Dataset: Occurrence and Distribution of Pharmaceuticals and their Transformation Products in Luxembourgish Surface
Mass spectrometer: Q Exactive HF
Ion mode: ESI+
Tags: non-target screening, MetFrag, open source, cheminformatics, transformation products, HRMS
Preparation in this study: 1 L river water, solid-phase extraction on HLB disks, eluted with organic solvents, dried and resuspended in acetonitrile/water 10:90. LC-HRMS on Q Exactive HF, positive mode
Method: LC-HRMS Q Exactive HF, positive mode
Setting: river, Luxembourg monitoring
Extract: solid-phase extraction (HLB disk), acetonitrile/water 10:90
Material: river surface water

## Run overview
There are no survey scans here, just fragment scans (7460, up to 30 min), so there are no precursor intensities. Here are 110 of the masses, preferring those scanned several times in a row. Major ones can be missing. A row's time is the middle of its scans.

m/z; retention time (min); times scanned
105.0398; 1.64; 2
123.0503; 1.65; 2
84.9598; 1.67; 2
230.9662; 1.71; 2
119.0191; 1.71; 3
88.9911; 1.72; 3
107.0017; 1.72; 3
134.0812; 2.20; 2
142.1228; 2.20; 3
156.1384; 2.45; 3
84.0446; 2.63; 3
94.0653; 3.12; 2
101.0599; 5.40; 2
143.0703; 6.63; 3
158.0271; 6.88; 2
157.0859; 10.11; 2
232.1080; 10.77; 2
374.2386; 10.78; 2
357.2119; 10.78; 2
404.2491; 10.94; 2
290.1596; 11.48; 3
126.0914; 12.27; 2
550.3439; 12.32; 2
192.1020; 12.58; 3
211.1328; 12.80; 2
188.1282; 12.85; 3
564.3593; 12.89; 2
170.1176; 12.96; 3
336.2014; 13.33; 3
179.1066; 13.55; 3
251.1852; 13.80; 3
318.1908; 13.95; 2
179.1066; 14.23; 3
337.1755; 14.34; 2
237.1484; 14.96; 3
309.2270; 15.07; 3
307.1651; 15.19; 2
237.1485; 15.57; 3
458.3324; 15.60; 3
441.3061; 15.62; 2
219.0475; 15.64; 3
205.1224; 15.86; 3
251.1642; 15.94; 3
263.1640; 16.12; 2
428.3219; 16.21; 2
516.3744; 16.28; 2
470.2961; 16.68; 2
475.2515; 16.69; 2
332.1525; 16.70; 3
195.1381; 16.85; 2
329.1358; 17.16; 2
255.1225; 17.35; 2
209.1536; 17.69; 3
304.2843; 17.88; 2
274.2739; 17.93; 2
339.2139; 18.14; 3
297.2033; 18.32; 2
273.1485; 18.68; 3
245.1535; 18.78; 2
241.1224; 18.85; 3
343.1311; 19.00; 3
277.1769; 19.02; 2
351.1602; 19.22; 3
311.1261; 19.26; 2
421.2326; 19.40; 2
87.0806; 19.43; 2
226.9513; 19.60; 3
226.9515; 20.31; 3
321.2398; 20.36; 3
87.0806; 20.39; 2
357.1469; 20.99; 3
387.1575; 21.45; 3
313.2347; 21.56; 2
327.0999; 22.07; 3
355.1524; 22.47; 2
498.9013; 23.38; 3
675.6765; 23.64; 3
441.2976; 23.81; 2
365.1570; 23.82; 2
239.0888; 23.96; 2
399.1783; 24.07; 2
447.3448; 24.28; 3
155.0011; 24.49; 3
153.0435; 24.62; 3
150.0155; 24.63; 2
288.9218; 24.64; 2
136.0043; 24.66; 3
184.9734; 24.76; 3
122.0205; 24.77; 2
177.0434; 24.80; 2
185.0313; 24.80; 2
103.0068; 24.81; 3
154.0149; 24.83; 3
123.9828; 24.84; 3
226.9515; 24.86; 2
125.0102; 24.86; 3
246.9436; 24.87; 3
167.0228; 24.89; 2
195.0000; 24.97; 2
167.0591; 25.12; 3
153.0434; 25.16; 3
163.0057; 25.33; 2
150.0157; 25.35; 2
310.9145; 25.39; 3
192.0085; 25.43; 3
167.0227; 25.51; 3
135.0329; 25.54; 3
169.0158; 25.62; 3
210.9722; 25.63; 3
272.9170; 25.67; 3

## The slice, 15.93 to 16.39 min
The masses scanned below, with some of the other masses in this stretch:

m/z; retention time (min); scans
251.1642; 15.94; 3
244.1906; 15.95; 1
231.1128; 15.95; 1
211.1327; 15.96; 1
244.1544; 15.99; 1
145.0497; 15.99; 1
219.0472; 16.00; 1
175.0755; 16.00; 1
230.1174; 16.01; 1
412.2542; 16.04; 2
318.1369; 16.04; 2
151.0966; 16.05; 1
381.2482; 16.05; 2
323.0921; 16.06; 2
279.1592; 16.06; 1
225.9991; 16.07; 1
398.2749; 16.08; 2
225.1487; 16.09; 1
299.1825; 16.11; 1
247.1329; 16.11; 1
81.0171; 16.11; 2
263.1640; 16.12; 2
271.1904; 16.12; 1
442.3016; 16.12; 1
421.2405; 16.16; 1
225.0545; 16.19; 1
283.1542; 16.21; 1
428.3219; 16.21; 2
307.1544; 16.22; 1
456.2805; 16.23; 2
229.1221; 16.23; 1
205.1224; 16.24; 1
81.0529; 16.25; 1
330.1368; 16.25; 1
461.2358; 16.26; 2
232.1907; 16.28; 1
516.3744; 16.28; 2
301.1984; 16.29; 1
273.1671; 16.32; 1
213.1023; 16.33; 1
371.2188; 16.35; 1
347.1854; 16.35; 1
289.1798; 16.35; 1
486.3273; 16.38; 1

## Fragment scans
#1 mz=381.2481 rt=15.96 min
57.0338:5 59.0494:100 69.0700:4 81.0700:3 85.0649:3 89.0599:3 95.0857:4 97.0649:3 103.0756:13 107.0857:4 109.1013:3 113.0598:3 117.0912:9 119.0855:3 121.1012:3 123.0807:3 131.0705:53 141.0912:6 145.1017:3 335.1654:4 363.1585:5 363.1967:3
Ion C18H37O8+, likely [M+H]+ of C18H36O8; structure open. (p = 0.92). Class: Organooxygen compounds.
Chance of each structure for C18H36O8 [M+H]+:
  CC(O)COC(C)COC(C)COC(C)COC(C)COC(C)C(=O)O (in silico) (18%)
  CC(O)COC(C)COC(C)COC(C)C(=O)OC(C)COC(C)CO (5%)
  CC(O)COC(C)COC(C)COC(C)COC(C)COCCC(=O)O (3%)
  not listed (74%)
Fragment ions:
  141.0912 C8H13O2+
  131.0705 C6H11O3+
  117.0912 C6H13O2+
  103.0756 C5H11O2+
  59.0494 C3H7O+
  57.0338 C3H5O+

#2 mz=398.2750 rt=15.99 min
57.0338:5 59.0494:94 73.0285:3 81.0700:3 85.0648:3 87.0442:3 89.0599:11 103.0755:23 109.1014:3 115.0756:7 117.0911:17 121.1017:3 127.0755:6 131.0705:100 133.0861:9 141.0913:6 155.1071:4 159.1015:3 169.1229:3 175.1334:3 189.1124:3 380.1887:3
Comes out with scan 1, and together they fit one molecule, C18H36O8, as [M+H]+ there and [M+NH4]+ here. So this ion is probably C18H40NO8+.
Fragment ions:
  155.1071 C9H15O2+
  141.0913 C8H13O2+
  133.0861 C6H13O3+
  131.0705 C6H11O3+
  127.0755 C7H11O2+
  117.0911 C6H13O2+
  115.0756 C6H11O2+
  103.0755 C5H11O2+
  89.0599 C4H9O2+
  59.0494 C3H7O+
  57.0338 C3H5O+

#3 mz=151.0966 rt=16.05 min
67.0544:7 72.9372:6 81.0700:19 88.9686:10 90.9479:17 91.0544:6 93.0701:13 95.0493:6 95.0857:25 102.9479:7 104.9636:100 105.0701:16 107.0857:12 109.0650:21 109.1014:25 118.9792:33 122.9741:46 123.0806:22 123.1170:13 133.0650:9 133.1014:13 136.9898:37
Ion C6H15O4+, likely [M+H]+ of C6H14O4; structure open. Some main peaks are unassigned, so the spectrum may be mixed.

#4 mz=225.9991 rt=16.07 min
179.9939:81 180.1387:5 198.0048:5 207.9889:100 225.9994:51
[M+H]+ of C9H7NO2S2, probably 2-(1,3-benzothiazol-2-ylsulfanyl)acetic acid, O=C(O)CSc1nc2ccccc2s1. (p = 0.79). Class: Benzothiazoles.
Chance of each structure for C9H7NO2S2 [M+H]+:
  2-(1,3-benzothiazol-2-ylsulfanyl)acetic acid, O=C(O)CSc1nc2ccccc2s1 (79%)
  not listed (21%)
Fragment ions:
  225.9994 C9H8NO2S2+ (precursor)
  207.9889 C9H6NOS2+ (H2O lost)
  198.0048 C8H8NOS2+ (CO lost)
  179.9939 C8H6NS2+ (CH2O2 lost)

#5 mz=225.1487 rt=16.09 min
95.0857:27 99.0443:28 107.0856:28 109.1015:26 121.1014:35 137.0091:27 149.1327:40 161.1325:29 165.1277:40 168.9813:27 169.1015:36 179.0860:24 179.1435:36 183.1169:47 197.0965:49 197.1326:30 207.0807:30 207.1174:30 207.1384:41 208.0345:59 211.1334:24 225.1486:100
Ion C13H21O3+, likely [M+H]+ of C13H20O3; structure open. (p = 0.76).
Fragment ions:
  225.1486 C13H21O3+ (precursor)
  211.1334 C12H19O3+ (CH2 lost)
  207.1384 C13H19O2+ (H2O lost)
  179.1435 C12H19O+ (CH2O2 lost)
  165.1277 C11H17O+ (C2H4O2 lost)
  161.1325 C12H17+ (CH2O2 + H2O lost)
  149.1327 C11H17+ (C2H4O3 lost)
  121.1014 C9H13+
  109.1015 C8H13+
  107.0856 C8H11+
  99.0443 C5H7O2+
  95.0857 C7H11+

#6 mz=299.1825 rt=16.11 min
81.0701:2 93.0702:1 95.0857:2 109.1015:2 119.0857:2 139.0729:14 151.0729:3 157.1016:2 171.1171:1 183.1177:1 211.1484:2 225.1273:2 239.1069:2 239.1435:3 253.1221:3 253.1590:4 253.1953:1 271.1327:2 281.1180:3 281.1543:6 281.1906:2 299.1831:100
Low-mass fragments fit 171.1171 C13H15+, 157.1016 C12H13+, 119.0857 C9H11+, 109.1015 C8H13+, 95.0857 C7H11+, 93.0702 C7H9+, 81.0701 C6H9+.

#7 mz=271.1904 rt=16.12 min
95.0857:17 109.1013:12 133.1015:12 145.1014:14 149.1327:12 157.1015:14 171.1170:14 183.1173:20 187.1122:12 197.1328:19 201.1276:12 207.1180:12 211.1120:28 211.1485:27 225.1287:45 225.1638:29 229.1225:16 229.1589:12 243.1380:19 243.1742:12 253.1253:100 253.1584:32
Best ion formula, uncertain: C15H27O4+. This spectrum alone may not be enough to confirm it.

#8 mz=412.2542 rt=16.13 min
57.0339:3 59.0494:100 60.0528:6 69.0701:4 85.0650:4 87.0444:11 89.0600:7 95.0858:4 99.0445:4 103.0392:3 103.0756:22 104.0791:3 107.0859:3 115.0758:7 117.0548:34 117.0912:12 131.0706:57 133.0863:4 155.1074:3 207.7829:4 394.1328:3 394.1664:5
Ion C18H38NO9+, likely [M+NH4]+ of C18H34O9; structure open. (p = 0.88).
Fragment ions:
  131.0706 C6H11O3+
  117.0912 C6H13O2+
  117.0548 C5H9O3+
  115.0758 C6H11O2+
  103.0756 C5H11O2+
  89.0600 C4H9O2+
  87.0444 C4H7O2+
  59.0494 C3H7O+

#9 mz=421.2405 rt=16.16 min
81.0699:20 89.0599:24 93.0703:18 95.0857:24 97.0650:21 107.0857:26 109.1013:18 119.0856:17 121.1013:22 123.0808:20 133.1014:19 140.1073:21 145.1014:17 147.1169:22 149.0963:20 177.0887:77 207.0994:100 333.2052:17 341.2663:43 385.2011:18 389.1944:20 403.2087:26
Best ion formula, uncertain: C18H38NaO9+. This ion alone may not settle the call. (p = 0.72).
Fragment ions:
  149.0963 C10H13O+
  147.1169 C11H15+
  145.1014 C11H13+
  133.1014 C10H13+
  123.0808 C8H11O+
  121.1013 C9H13+
  119.0856 C9H11+
  109.1013 C8H13+
  107.0857 C8H11+
  97.0650 C6H9O+
  95.0857 C7H11+
  93.0703 C7H9+
  89.0599 C4H9O2+
  81.0699 C6H9+

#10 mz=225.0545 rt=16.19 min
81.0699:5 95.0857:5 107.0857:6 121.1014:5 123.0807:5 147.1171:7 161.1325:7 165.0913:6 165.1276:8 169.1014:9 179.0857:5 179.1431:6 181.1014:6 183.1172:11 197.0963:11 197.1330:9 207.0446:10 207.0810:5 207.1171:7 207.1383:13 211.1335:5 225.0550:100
The ion is C14H9O3+. May be an in-source fragment.

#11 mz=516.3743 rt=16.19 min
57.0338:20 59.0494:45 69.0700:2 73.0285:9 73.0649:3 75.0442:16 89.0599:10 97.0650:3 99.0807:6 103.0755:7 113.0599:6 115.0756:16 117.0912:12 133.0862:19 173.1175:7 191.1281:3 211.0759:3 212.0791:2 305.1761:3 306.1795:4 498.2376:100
Best ion formula, uncertain: C24H54NO10+. This ion alone may not settle the call. (p = 0.54).
Fragment ions:
  173.1175 C9H17O3+
  133.0862 C6H13O3+
  117.0912 C6H13O2+
  115.0756 C6H11O2+
  113.0599 C6H9O2+
  103.0755 C5H11O2+
  99.0807 C6H11O+
  89.0599 C4H9O2+
  75.0442 C3H7O2+
  73.0285 C3H5O2+
  59.0494 C3H7O+
  57.0338 C3H5O+

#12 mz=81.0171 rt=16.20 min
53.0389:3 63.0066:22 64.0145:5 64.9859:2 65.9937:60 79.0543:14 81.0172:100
Mass differences fit H2O to 63.0066.

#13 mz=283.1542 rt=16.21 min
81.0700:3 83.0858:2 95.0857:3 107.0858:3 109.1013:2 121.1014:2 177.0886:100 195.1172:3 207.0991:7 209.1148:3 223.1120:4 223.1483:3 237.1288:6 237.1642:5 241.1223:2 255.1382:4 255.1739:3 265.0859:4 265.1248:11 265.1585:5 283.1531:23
The ion is C15H23O5+. This scan alone may not settle the call. Some main peaks are unassigned, so the spectrum may be mixed.

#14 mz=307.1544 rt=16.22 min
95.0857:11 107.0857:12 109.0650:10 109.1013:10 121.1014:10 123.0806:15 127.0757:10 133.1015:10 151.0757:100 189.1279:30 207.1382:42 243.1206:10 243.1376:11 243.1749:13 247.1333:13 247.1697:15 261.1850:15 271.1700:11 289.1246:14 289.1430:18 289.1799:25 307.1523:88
Mass differences fit C2H4O2 to 247.1333, CH2O2 + H2O to 243.1376. Formula candidates: C17H23O5+, score 0.89. The first would be C17H22O5 as [M+H]+. If C17H23O5+: assigned product ions: 289.1430 C17H21O4+, 247.1333 C15H19O3+, 243.1376 C16H19O2+, 207.1382 C13H19O2+, 189.1279 C13H17O+, 151.0757 C9H11O2+, 133.1015 C10H13+, 127.0757 C7H11O2+, 123.0806 C8H11O+, 121.1014 C9H13+, 109.1013 C8H13+, 109.0650 C7H9O+, 107.0857 C8H11+, 95.0857 C7H11+.

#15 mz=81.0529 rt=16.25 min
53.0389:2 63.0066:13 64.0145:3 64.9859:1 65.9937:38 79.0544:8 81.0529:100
Best ion formula, uncertain: C5H6N+. What was isolated is the M+1 isotope of that ion.

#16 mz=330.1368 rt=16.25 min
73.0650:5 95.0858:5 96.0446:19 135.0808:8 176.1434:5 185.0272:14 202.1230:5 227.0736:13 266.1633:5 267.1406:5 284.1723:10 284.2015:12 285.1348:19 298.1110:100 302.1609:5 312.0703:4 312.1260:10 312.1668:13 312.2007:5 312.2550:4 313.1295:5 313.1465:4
[M+H]+ of C15H23NO5S, probably Metolachlor ESA, CCc1cccc(C)c1N(C(=O)CS(=O)(=O)O)C(C)COC. (p = 0.76).
Chance of each structure for C15H23NO5S [M+H]+:
  Metolachlor ESA, CCc1cccc(C)c1N(C(=O)CS(=O)(=O)O)C(C)COC (76%)
  not listed (24%)
Fragment ions:
  312.1260 C15H22NO4S+ (H2O lost)
  298.1110 C14H20NO4S+ (CH4O lost)
  227.0736 C11H15O3S+
  202.1230 C13H16NO+
  185.0272 C8H9O3S+
  176.1434 C12H18N+
  135.0808 C9H11O+
  96.0446 C5H6NO+
  95.0858 C7H11+
  73.0650 C4H9O+ (*C(C)COC)

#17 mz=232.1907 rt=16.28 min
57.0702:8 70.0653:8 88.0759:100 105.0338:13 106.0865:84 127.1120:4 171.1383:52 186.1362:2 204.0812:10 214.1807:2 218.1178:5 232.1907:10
Tentatively N,N-bis(2-hydroxyethyl)octanamide, CCCCCCCC(=O)N(CCO)CCO (C12H25NO3, [M+H]+). (p = 0.68). Class: Fatty Acyls.
Chance of each structure for C12H25NO3 [M+H]+:
  N,N-bis(2-hydroxyethyl)octanamide, CCCCCCCC(=O)N(CCO)CCO (68%)
  not listed (32%)
Fragment ions:
  232.1907 C12H26NO3+ (precursor)
  171.1383 C10H19O2+ (C2H7NO lost)
  106.0865 C4H12NO2+
  88.0759 C4H10NO+
  70.0653 C4H8N+
  57.0702 C4H9+

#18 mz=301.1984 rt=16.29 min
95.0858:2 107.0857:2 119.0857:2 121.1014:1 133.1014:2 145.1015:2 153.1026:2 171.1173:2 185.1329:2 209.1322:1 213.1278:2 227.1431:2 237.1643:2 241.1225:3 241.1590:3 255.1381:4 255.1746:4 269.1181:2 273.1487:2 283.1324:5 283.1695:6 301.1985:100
Low-mass fragments fit 171.1173 C13H15+, 153.1026 C8H13N2O+, 145.1015 C11H13+, 133.1014 C10H13+, 121.1014 C9H13+, 119.0857 C9H11+, 107.0857 C8H11+, 95.0858 C7H11+.

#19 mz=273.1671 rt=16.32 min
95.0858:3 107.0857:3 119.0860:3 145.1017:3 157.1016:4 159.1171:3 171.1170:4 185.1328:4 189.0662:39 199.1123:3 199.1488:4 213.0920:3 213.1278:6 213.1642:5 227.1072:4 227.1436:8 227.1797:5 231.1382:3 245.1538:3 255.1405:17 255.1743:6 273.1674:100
Low-mass fragments fit 171.1170 C13H15+, 159.1171 C12H15+, 157.1016 C12H13+, 145.1017 C11H13+, 119.0860 C9H11+, 107.0857 C8H11+, 95.0858 C7H11+.

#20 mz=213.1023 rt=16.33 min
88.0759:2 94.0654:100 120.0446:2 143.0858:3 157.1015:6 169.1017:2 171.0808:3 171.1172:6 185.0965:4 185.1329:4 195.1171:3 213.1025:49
C13H12N2O, seen as [M+H]+; assigned to 1,3-Diphenylurea, O=C(Nc1ccccc1)Nc1ccccc1. (p = 0.97). Class: Benzene and substituted derivatives.
Chance of each structure for C13H12N2O [M+H]+:
  1,3-Diphenylurea, O=C(Nc1ccccc1)Nc1ccccc1 (97%)
  not listed (3%)
Fragment ions:
  213.1025 C13H13N2O+ (precursor)
  157.1015 C12H13+ (CN2O lost)
  94.0654 C6H8N+ (*Nc1ccccc1)

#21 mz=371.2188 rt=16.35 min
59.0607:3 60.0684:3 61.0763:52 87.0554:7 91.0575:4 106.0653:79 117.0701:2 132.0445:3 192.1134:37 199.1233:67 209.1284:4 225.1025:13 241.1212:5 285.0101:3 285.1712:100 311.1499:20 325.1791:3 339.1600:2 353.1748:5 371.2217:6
Tentatively CN(C)NC(=O)Nc1ccc(Cc2ccc(NC(=O)NN(C)C)cc2)cc1 (C19H26N6O2, [M+H]+). (p = 0.54). Class: Benzene and substituted derivatives.
Chance of each structure for C19H26N6O2 [M+H]+:
  CN(C)NC(=O)Nc1ccc(Cc2ccc(NC(=O)NN(C)C)cc2)cc1 (54%)
  CN(C)NC(=O)Nc1ccccc1Cc1ccccc1NC(=O)NN(C)C (5%)
  not listed (41%)
Fragment ions:
  371.2217 C19H27N6O2+ (precursor)
  311.1499 C17H19N4O2+ (C2H8N2 lost)
  285.1712 C16H21N4O+ (C3H6N2O lost)
  225.1025 C14H13N2O+
  209.1284 C11H17N2O2+
  199.1233 C13H15N2+
  192.1134 C10H14N3O+
  106.0653 C7H8N+
  87.0554 C3H7N2O+
  61.0763 C2H9N2+

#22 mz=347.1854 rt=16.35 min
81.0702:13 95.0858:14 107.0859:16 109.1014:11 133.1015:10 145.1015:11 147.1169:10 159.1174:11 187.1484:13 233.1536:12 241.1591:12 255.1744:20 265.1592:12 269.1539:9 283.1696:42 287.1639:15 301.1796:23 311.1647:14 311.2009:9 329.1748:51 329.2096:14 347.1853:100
The ion is C20H27O5+. This scan alone may not settle the call. (p = 0.97).
Fragment ions:
  347.1853 C20H27O5+ (precursor)
  329.1748 C20H25O4+ (H2O lost)
  311.1647 C20H23O3+ (2 H2O lost)
  301.1796 C19H25O3+ (CH2O2 lost)
  287.1639 C18H23O3+ (C2H4O2 lost)
  283.1696 C19H23O2+ (CH2O2 + H2O lost)
  269.1539 C18H21O2+ (C2H6O3 lost)
  265.1592 C19H21O+
  255.1744 C18H23O+ (C2H4O4 lost)
  241.1591 C17H21O+
  233.1536 C15H21O2+
  187.1484 C14H19+
  159.1174 C12H15+
  147.1169 C11H15+
  145.1015 C11H13+
  133.1015 C10H13+
  109.1014 C8H13+
  107.0859 C8H11+
  95.0858 C7H11+
  81.0702 C6H9+

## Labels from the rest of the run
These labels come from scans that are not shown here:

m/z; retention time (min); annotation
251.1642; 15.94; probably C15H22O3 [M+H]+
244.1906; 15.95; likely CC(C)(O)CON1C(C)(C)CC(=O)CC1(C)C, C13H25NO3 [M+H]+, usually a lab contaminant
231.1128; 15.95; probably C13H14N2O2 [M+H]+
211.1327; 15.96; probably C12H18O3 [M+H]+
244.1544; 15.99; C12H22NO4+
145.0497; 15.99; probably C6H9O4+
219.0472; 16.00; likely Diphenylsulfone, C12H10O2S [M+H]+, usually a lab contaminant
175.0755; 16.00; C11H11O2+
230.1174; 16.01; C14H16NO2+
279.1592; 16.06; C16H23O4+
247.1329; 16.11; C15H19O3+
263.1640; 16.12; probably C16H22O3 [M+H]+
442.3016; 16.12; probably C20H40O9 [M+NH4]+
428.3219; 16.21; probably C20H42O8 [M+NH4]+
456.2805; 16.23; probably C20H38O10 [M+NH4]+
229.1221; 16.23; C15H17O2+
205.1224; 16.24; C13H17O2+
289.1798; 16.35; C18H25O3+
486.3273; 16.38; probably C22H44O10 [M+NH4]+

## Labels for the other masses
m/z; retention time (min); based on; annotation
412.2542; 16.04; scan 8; probably C18H34O9 [M+NH4]+
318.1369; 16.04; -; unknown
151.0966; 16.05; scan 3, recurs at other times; probably C6H14O4 [M+H]+ (the spectrum may be mixed) (perhaps background, or a peak's tail)
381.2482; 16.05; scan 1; probably C18H36O8 [M+H]+
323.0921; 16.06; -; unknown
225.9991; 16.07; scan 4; likely 2-(1,3-benzothiazol-2-ylsulfanyl)acetic acid, C9H7NO2S2 [M+H]+, usually a lab contaminant
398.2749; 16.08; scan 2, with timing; probably [M+NH4]+ of the molecule that gives 381.2482 (C18H36O8)
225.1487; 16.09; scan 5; probably C13H20O3 [M+H]+
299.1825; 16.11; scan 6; unknown
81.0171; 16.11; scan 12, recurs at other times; unknown (perhaps background, or a peak's tail)
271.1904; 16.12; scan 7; tentatively C15H27O4+
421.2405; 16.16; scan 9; tentatively C18H38NaO9+
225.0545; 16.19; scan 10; probably C14H9O3+
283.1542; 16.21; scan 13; probably C15H23O5+ (the spectrum may be mixed)
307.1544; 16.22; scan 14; unknown
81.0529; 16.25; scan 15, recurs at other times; perhaps an isotope peak of C5H6N+ (perhaps background, or a peak's tail)
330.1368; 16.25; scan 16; likely Metolachlor ESA, C15H23NO5S [M+H]+
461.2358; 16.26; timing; probably [M+Na]+ of the molecule that gives 456.2805 (C20H38O10)
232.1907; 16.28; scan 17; tentatively N,N-bis(2-hydroxyethyl)octanamide, C12H25NO3 [M+H]+, usually a lab contaminant
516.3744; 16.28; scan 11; tentatively C24H54NO10+
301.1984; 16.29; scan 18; unknown
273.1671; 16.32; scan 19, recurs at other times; unknown (perhaps background, or a peak's tail)
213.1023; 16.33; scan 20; 1,3-Diphenylurea, C13H12N2O [M+H]+, usually a lab contaminant
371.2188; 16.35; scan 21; tentatively CN(C)NC(=O)Nc1ccc(Cc2ccc(NC(=O)NN(C)C)cc2)cc1, C19H26N6O2 [M+H]+
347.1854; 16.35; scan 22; probably C20H27O5+

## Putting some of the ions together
- At 16.05 min, 2 masses probably come from one molecule, C18H36O8: 381.2482 [M+H]+ and 398.2749 [M+NH4]+.
- At 16.23 min, 2 masses probably come from one molecule, C20H38O10: 456.2805 [M+NH4]+ and 461.2358 [M+Na]+.